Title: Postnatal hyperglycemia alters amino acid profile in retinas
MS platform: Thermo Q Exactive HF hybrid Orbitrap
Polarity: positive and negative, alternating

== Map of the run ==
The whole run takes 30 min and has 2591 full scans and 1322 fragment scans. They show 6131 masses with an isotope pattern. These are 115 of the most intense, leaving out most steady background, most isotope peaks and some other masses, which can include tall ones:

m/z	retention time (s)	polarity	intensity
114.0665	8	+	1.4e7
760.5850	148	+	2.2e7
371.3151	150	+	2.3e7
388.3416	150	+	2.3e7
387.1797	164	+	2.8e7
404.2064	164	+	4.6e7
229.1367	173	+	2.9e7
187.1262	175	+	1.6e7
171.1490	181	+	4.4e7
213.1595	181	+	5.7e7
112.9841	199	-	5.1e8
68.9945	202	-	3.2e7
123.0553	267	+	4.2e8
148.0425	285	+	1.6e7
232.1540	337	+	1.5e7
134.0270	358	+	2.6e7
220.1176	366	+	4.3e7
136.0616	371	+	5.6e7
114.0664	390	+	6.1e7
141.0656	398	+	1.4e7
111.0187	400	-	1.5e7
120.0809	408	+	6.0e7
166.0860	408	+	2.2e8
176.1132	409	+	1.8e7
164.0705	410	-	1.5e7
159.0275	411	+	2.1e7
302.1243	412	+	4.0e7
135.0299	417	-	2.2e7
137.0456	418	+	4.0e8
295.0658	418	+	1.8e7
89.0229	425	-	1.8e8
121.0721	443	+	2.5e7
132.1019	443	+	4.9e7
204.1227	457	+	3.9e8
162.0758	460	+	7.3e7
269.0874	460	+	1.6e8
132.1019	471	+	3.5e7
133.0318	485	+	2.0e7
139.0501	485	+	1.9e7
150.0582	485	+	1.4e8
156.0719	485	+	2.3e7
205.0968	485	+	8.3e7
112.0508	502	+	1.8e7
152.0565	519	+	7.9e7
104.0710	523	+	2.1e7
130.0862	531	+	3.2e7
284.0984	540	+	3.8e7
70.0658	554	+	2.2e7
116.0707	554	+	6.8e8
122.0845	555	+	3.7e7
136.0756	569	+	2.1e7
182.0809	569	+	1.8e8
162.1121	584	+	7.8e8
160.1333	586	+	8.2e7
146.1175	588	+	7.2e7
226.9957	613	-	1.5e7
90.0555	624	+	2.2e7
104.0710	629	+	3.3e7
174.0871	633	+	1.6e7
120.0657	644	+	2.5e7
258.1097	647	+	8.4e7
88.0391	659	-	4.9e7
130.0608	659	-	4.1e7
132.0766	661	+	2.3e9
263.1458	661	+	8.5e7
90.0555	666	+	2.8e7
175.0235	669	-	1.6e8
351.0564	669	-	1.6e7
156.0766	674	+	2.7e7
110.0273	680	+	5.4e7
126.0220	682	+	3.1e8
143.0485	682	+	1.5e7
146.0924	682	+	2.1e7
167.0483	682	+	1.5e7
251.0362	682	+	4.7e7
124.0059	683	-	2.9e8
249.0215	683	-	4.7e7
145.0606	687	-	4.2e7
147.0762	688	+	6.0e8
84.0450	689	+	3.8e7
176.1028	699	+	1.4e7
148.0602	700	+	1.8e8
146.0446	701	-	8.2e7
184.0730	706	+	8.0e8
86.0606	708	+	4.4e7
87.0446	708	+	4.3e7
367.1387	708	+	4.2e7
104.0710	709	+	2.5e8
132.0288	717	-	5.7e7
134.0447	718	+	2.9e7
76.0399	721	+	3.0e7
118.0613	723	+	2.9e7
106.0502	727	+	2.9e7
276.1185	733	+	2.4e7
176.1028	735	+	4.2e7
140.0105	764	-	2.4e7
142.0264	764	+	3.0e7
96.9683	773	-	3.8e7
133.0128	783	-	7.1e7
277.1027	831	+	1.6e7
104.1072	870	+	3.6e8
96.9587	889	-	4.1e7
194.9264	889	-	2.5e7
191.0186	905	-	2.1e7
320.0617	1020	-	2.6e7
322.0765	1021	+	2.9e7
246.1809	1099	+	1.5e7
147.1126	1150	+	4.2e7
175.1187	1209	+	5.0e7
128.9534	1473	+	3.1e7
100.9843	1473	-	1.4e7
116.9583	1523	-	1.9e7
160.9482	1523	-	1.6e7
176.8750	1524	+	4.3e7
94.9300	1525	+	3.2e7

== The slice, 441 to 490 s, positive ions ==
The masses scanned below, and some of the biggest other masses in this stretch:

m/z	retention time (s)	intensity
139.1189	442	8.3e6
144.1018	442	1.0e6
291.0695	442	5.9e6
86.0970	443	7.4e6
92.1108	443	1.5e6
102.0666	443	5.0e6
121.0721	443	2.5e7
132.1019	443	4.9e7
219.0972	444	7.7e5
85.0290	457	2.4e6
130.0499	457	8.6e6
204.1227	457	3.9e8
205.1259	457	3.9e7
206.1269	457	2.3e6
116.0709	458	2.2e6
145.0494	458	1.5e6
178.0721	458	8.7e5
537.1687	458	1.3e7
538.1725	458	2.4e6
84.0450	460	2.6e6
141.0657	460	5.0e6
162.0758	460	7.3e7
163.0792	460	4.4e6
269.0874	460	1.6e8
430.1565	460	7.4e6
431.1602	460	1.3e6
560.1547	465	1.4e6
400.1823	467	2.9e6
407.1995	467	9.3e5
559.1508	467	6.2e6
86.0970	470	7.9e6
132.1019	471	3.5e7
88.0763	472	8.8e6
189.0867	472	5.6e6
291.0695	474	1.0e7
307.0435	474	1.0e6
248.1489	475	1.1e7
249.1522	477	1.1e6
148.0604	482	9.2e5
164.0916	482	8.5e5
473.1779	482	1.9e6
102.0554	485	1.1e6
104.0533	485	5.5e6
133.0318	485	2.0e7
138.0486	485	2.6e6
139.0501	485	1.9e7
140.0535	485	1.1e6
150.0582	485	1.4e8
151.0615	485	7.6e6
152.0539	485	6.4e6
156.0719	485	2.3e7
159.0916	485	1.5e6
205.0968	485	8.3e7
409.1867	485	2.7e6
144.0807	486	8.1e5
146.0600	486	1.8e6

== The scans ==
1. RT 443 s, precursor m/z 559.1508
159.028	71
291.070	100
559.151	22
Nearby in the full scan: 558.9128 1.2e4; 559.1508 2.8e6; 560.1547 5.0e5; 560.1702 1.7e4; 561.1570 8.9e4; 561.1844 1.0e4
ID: The ion is C20H24N8NaO10+.

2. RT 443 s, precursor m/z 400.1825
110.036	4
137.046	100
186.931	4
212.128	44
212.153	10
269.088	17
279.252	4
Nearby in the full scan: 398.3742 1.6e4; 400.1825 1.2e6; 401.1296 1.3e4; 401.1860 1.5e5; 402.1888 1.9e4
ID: Low-mass fragments fit 137.046 C5H5N4O+. Candidate ion formulas, none certain: C16H26N5O7+ 0.33.

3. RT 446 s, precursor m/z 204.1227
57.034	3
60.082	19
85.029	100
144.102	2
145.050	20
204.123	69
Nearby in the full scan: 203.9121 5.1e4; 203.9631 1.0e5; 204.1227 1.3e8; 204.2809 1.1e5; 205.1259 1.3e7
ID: [M+H]+, C9H17NO4, CC(=O)OC(CC(=O)[O-])C[N+](C)(C)C, Acetylcarnitine [level 2] In shorthand, CAR 2:0.

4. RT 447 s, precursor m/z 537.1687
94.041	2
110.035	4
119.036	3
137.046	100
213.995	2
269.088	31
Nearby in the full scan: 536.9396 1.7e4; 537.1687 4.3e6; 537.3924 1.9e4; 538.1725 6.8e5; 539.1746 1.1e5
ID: The ion is C20H25N8O10+. Likely class: Purine nucleosides.

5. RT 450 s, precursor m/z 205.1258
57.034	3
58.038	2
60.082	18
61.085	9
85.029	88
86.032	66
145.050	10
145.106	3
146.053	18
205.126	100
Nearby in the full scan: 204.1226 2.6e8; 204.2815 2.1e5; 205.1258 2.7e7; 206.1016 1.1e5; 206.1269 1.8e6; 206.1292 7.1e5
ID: Neutral losses: C3H9N to 146.053. The ion is C9H18NO4+. Likely class: Carboxylic acids and derivatives. What was isolated is the M+1 isotope of that ion.

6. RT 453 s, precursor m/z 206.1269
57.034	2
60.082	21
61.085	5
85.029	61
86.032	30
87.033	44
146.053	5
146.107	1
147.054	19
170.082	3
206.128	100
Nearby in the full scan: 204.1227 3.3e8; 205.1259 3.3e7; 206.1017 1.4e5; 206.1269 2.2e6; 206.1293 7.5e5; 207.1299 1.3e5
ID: Neutral losses: C3H9N to 147.054.

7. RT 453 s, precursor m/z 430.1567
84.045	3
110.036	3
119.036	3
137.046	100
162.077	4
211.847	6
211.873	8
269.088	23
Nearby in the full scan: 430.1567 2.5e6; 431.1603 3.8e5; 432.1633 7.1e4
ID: Likely formula C16H23N5O9 ([M+H]+, ion C16H24N5O9+).
Candidates for C16H23N5O9 [M+H]+, with the chance of each: 10% NC1C(OCC2OC(n3cnc4c(=O)[nH]cnc43)C(O)C2O)OC(CO)C(O)C1O (in silico) | 4% NC1C(OC2C(CO)OC(n3cnc4c(=O)[nH]cnc43)C2O)OC(CO)C(O)C1O (in silico) | 86% something else

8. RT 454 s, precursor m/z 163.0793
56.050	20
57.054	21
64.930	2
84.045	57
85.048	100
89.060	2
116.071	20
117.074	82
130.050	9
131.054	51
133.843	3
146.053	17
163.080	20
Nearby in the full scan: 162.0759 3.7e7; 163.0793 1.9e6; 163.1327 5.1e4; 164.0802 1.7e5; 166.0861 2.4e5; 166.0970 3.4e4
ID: Neutral losses: NH3 to 146.053, CH4O to 131.054, CH2O2 to 117.074. The ion is C6H12NO4+. What was isolated is the M+1 isotope of that ion.

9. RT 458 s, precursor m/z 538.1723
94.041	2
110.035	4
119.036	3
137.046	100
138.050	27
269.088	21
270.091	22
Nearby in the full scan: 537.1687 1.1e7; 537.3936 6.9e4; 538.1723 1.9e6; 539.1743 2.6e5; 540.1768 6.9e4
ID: The ion is C20H25N8O10+. What was isolated is the M+1 isotope of that ion.

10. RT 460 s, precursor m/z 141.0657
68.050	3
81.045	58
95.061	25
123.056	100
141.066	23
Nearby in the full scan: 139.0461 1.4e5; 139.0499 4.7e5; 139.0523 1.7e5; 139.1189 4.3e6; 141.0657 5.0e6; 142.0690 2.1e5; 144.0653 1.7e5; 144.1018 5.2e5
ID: Neutral losses: H2O to 123.056, CH2O2 to 95.061, C2H4O2 to 81.045. Tentatively imidazole propionate, O=C(O)CCc1c[nH]cn1 (C6H8N2O2, [M+H]+). Likely class: Azoles.
Candidates for C6H8N2O2 [M+H]+, with the chance of each: 53% imidazole propionate, O=C(O)CCc1c[nH]cn1 | 5% 2-(1,2-dihydropyrazin-2-yl)acetic acid, O=C(O)CC1C=NC=CN1 | 42% something else

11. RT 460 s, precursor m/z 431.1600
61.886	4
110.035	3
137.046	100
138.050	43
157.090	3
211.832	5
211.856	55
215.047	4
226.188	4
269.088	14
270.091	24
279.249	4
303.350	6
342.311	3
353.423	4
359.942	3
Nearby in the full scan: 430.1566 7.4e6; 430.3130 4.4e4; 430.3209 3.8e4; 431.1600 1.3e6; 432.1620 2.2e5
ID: Tentative composition C16H24N5O9+. What was isolated is the M+1 isotope of that ion.

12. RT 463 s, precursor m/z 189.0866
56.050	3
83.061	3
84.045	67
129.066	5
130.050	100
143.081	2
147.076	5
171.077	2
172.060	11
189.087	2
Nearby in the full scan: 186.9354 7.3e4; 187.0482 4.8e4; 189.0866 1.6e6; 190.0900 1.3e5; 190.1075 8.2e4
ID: Level 2: Aceglutamide | C7H12N2O4 | [M+H]+ | CC(=O)NC(CCC(N)=O)C(=O)O

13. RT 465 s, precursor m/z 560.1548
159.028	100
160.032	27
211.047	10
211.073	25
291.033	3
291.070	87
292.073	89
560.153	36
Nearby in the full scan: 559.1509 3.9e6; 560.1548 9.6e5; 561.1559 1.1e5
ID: Tentative composition C20H24N8NaO10+. What was isolated is the M+1 isotope of that ion.

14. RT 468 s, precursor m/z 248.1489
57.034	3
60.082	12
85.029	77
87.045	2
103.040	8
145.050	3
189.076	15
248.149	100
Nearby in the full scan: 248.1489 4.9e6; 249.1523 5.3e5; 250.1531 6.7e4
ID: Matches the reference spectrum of CAR 4:0;O: C11H21NO5, ion [M+H]+.

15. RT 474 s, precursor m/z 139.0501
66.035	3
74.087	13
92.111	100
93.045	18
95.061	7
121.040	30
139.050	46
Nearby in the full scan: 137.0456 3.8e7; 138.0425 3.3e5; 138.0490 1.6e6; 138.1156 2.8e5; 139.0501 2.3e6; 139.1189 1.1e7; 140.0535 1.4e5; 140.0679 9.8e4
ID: Neutral losses: H2O to 121.040. The ion is C6H7N2O2+. Some main peaks are unassigned, so the spectrum may be mixed. The spectrum may be mixed.

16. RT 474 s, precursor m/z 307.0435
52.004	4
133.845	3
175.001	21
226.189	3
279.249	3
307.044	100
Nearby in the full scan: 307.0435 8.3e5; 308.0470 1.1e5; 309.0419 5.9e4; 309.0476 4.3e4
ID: Neutral losses: C5H8O4 to 175.001. Candidate ion formulas, none certain: C8H12N4O7P+ 0.09.

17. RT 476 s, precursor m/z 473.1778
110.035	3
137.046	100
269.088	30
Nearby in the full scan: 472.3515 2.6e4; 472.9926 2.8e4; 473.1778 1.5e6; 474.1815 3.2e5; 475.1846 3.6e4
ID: Low-mass fragments fit 137.046 C5H5N4O+.

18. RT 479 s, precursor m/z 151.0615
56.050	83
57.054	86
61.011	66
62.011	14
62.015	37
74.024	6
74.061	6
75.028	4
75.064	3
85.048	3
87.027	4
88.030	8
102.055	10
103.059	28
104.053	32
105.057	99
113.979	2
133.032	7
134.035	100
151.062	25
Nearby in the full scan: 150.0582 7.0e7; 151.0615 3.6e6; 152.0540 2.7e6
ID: Neutral losses: NH3 to 134.035, CH2O2 to 105.057, CH4S to 103.059. The ion is C5H12NO2S+. What was isolated is the M+1 isotope of that ion.

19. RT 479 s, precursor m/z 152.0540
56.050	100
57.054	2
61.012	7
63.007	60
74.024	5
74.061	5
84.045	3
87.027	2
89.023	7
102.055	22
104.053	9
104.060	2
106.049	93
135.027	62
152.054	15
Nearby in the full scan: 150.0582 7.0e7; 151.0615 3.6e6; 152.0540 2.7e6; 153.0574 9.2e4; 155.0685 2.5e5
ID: Neutral losses: NH3 to 135.027, CH2O2 to 106.049. Low-mass fragments fit 102.055 C4H8NO2+.

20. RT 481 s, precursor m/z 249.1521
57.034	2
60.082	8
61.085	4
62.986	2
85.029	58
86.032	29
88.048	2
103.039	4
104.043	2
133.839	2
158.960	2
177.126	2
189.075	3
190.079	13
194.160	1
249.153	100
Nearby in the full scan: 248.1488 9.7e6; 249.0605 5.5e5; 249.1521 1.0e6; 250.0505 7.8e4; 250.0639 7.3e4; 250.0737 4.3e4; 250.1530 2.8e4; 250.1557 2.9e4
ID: Neutral losses: C3H9N to 190.079. Low-mass fragments fit 103.039 C4H7O3+.

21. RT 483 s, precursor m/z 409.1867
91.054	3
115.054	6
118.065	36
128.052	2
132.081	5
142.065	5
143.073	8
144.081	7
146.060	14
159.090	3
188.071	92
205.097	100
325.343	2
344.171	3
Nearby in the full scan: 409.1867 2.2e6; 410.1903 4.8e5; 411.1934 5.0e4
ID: The ion is C22H25N4O4+.

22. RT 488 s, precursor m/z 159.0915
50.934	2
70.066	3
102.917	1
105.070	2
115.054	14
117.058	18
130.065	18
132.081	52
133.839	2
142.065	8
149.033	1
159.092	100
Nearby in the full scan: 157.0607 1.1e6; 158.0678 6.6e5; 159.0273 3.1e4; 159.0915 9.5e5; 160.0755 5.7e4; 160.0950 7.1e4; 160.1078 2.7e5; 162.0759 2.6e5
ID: Neutral losses: NH3 to 142.065, HCN to 132.081. Likely formula C10H10N2 ([M+H]+, ion C10H11N2+).
Candidates for C10H10N2 [M+H]+, with the chance of each: 15% 1,2,3,4-tetrahydropyrrolo[2,3-b]indole, c1ccc2c3c([nH]c2c1)NCC3 | 85% something else

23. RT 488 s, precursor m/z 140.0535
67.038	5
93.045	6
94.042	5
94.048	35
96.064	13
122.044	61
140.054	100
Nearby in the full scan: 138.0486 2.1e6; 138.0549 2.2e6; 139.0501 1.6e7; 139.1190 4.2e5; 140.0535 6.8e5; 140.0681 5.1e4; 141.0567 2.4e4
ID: Neutral losses: H2O to 122.044, CO2 to 96.064, CH2O2 to 94.048.

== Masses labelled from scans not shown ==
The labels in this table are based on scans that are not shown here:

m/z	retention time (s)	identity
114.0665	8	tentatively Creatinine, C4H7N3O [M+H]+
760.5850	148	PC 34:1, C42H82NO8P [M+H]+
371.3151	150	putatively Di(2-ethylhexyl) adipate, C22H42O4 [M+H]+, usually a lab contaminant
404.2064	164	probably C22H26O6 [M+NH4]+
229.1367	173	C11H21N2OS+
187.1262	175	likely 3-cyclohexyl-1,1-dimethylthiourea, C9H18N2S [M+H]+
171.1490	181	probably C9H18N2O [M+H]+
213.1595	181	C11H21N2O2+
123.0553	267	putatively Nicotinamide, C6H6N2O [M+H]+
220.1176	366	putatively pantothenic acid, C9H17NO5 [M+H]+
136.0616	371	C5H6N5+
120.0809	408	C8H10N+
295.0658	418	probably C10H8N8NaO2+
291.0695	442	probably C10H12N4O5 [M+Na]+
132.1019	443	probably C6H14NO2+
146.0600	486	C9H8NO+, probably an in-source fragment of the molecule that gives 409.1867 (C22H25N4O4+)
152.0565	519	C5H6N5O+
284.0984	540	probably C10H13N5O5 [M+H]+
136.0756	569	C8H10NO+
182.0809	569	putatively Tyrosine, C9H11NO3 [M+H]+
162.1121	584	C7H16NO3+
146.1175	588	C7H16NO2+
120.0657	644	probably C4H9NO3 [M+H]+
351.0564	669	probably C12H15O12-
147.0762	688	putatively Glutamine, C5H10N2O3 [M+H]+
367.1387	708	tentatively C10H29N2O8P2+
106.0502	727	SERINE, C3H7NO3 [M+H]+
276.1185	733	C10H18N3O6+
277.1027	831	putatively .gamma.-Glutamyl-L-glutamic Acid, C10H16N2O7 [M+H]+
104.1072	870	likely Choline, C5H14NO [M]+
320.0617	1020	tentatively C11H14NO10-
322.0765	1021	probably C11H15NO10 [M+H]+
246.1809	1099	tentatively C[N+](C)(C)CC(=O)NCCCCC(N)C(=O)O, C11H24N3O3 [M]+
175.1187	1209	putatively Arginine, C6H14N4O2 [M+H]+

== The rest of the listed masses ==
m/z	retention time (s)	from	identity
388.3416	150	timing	probably [M+NH4]+ of the molecule that gives 371.3151 (putatively Di(2-ethylhexyl) adipate), usually a lab contaminant
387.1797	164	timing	probably [M+H]+ of the molecule that gives 404.2064 (C22H26O6)
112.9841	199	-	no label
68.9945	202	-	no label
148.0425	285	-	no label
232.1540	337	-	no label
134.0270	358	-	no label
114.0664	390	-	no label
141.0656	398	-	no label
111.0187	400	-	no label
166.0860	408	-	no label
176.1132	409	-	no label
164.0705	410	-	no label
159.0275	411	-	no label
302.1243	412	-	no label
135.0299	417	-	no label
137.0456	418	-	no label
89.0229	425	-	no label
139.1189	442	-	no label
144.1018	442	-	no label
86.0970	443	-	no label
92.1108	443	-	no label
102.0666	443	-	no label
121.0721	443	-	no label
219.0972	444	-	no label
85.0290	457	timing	probably an in-source fragment of the molecule that gives 204.1227 (putatively Acetylcarnitine)
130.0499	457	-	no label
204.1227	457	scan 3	putatively Acetylcarnitine, C9H17NO4 [M+H]+
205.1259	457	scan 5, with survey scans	probably an isotope peak of 204.1227
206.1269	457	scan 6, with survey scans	probably an isotope peak of 204.1227
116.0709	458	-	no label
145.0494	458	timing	probably an in-source fragment of the molecule that gives 204.1227 (putatively Acetylcarnitine)
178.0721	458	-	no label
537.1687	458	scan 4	C20H25N8O10+
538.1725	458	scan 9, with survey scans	probably an isotope peak of 537.1687
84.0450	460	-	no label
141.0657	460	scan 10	tentatively imidazole propionate, C6H8N2O2 [M+H]+
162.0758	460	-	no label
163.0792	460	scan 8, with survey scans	probably an isotope peak of 162.0758
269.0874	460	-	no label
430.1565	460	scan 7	probably C16H23N5O9 [M+H]+
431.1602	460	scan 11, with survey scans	probably an isotope peak of 430.1565
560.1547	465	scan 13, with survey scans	probably an isotope peak of 559.1508
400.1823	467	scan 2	no label
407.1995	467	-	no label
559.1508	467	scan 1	C20H24N8NaO10+
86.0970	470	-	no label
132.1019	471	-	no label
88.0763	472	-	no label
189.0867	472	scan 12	putatively Aceglutamide, C7H12N2O4 [M+H]+
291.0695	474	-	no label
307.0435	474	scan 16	no label
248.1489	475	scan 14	putatively CAR 4:0;O, C11H21NO5 [M+H]+
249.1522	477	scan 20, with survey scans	probably an isotope peak of 248.1489
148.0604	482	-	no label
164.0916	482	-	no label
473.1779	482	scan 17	no label
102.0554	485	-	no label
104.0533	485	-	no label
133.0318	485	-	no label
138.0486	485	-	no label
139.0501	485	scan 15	probably C6H7N2O2+ (the spectrum may be mixed)
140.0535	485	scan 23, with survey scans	probably an isotope peak of 139.0501
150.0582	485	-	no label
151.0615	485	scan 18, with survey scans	probably an isotope peak of 150.0582
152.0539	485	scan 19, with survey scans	probably an isotope peak of 150.0582
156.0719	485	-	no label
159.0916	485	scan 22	probably C10H10N2 [M+H]+
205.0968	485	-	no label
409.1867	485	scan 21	C22H25N4O4+
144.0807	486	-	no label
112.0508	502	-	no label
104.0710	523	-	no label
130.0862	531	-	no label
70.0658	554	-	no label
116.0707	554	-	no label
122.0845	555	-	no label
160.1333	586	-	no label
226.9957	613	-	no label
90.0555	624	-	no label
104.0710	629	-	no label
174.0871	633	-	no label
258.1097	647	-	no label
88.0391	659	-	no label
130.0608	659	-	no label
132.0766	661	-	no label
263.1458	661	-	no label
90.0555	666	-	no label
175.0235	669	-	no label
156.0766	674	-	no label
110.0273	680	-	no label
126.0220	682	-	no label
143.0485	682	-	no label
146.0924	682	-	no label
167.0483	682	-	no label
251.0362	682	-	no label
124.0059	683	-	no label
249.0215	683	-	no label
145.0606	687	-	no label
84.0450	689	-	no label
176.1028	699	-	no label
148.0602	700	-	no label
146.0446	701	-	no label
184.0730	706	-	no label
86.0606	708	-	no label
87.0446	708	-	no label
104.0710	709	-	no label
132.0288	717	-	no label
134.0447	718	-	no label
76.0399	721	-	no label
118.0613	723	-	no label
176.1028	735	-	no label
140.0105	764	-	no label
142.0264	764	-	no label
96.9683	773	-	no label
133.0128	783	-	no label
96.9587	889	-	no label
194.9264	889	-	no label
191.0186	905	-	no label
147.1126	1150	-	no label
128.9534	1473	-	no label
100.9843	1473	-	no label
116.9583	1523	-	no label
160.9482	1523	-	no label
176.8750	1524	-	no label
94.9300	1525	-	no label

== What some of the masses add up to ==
- At 150 s, 2 masses probably come from one molecule, putatively Di(2-ethylhexyl) adipate (C22H42O4), usually a lab contaminant: 371.3151 [M+H]+ and 388.3416 [M+NH4]+.
- At 164 s, 2 masses probably come from one molecule, C22H26O6: 404.2064 [M+NH4]+ and 387.1797 [M+H]+.
- At 457 s, 3 masses probably come from one molecule, putatively Acetylcarnitine (C9H17NO4): 204.1227 [M+H]+, 85.0290 fragment and 145.0494 fragment.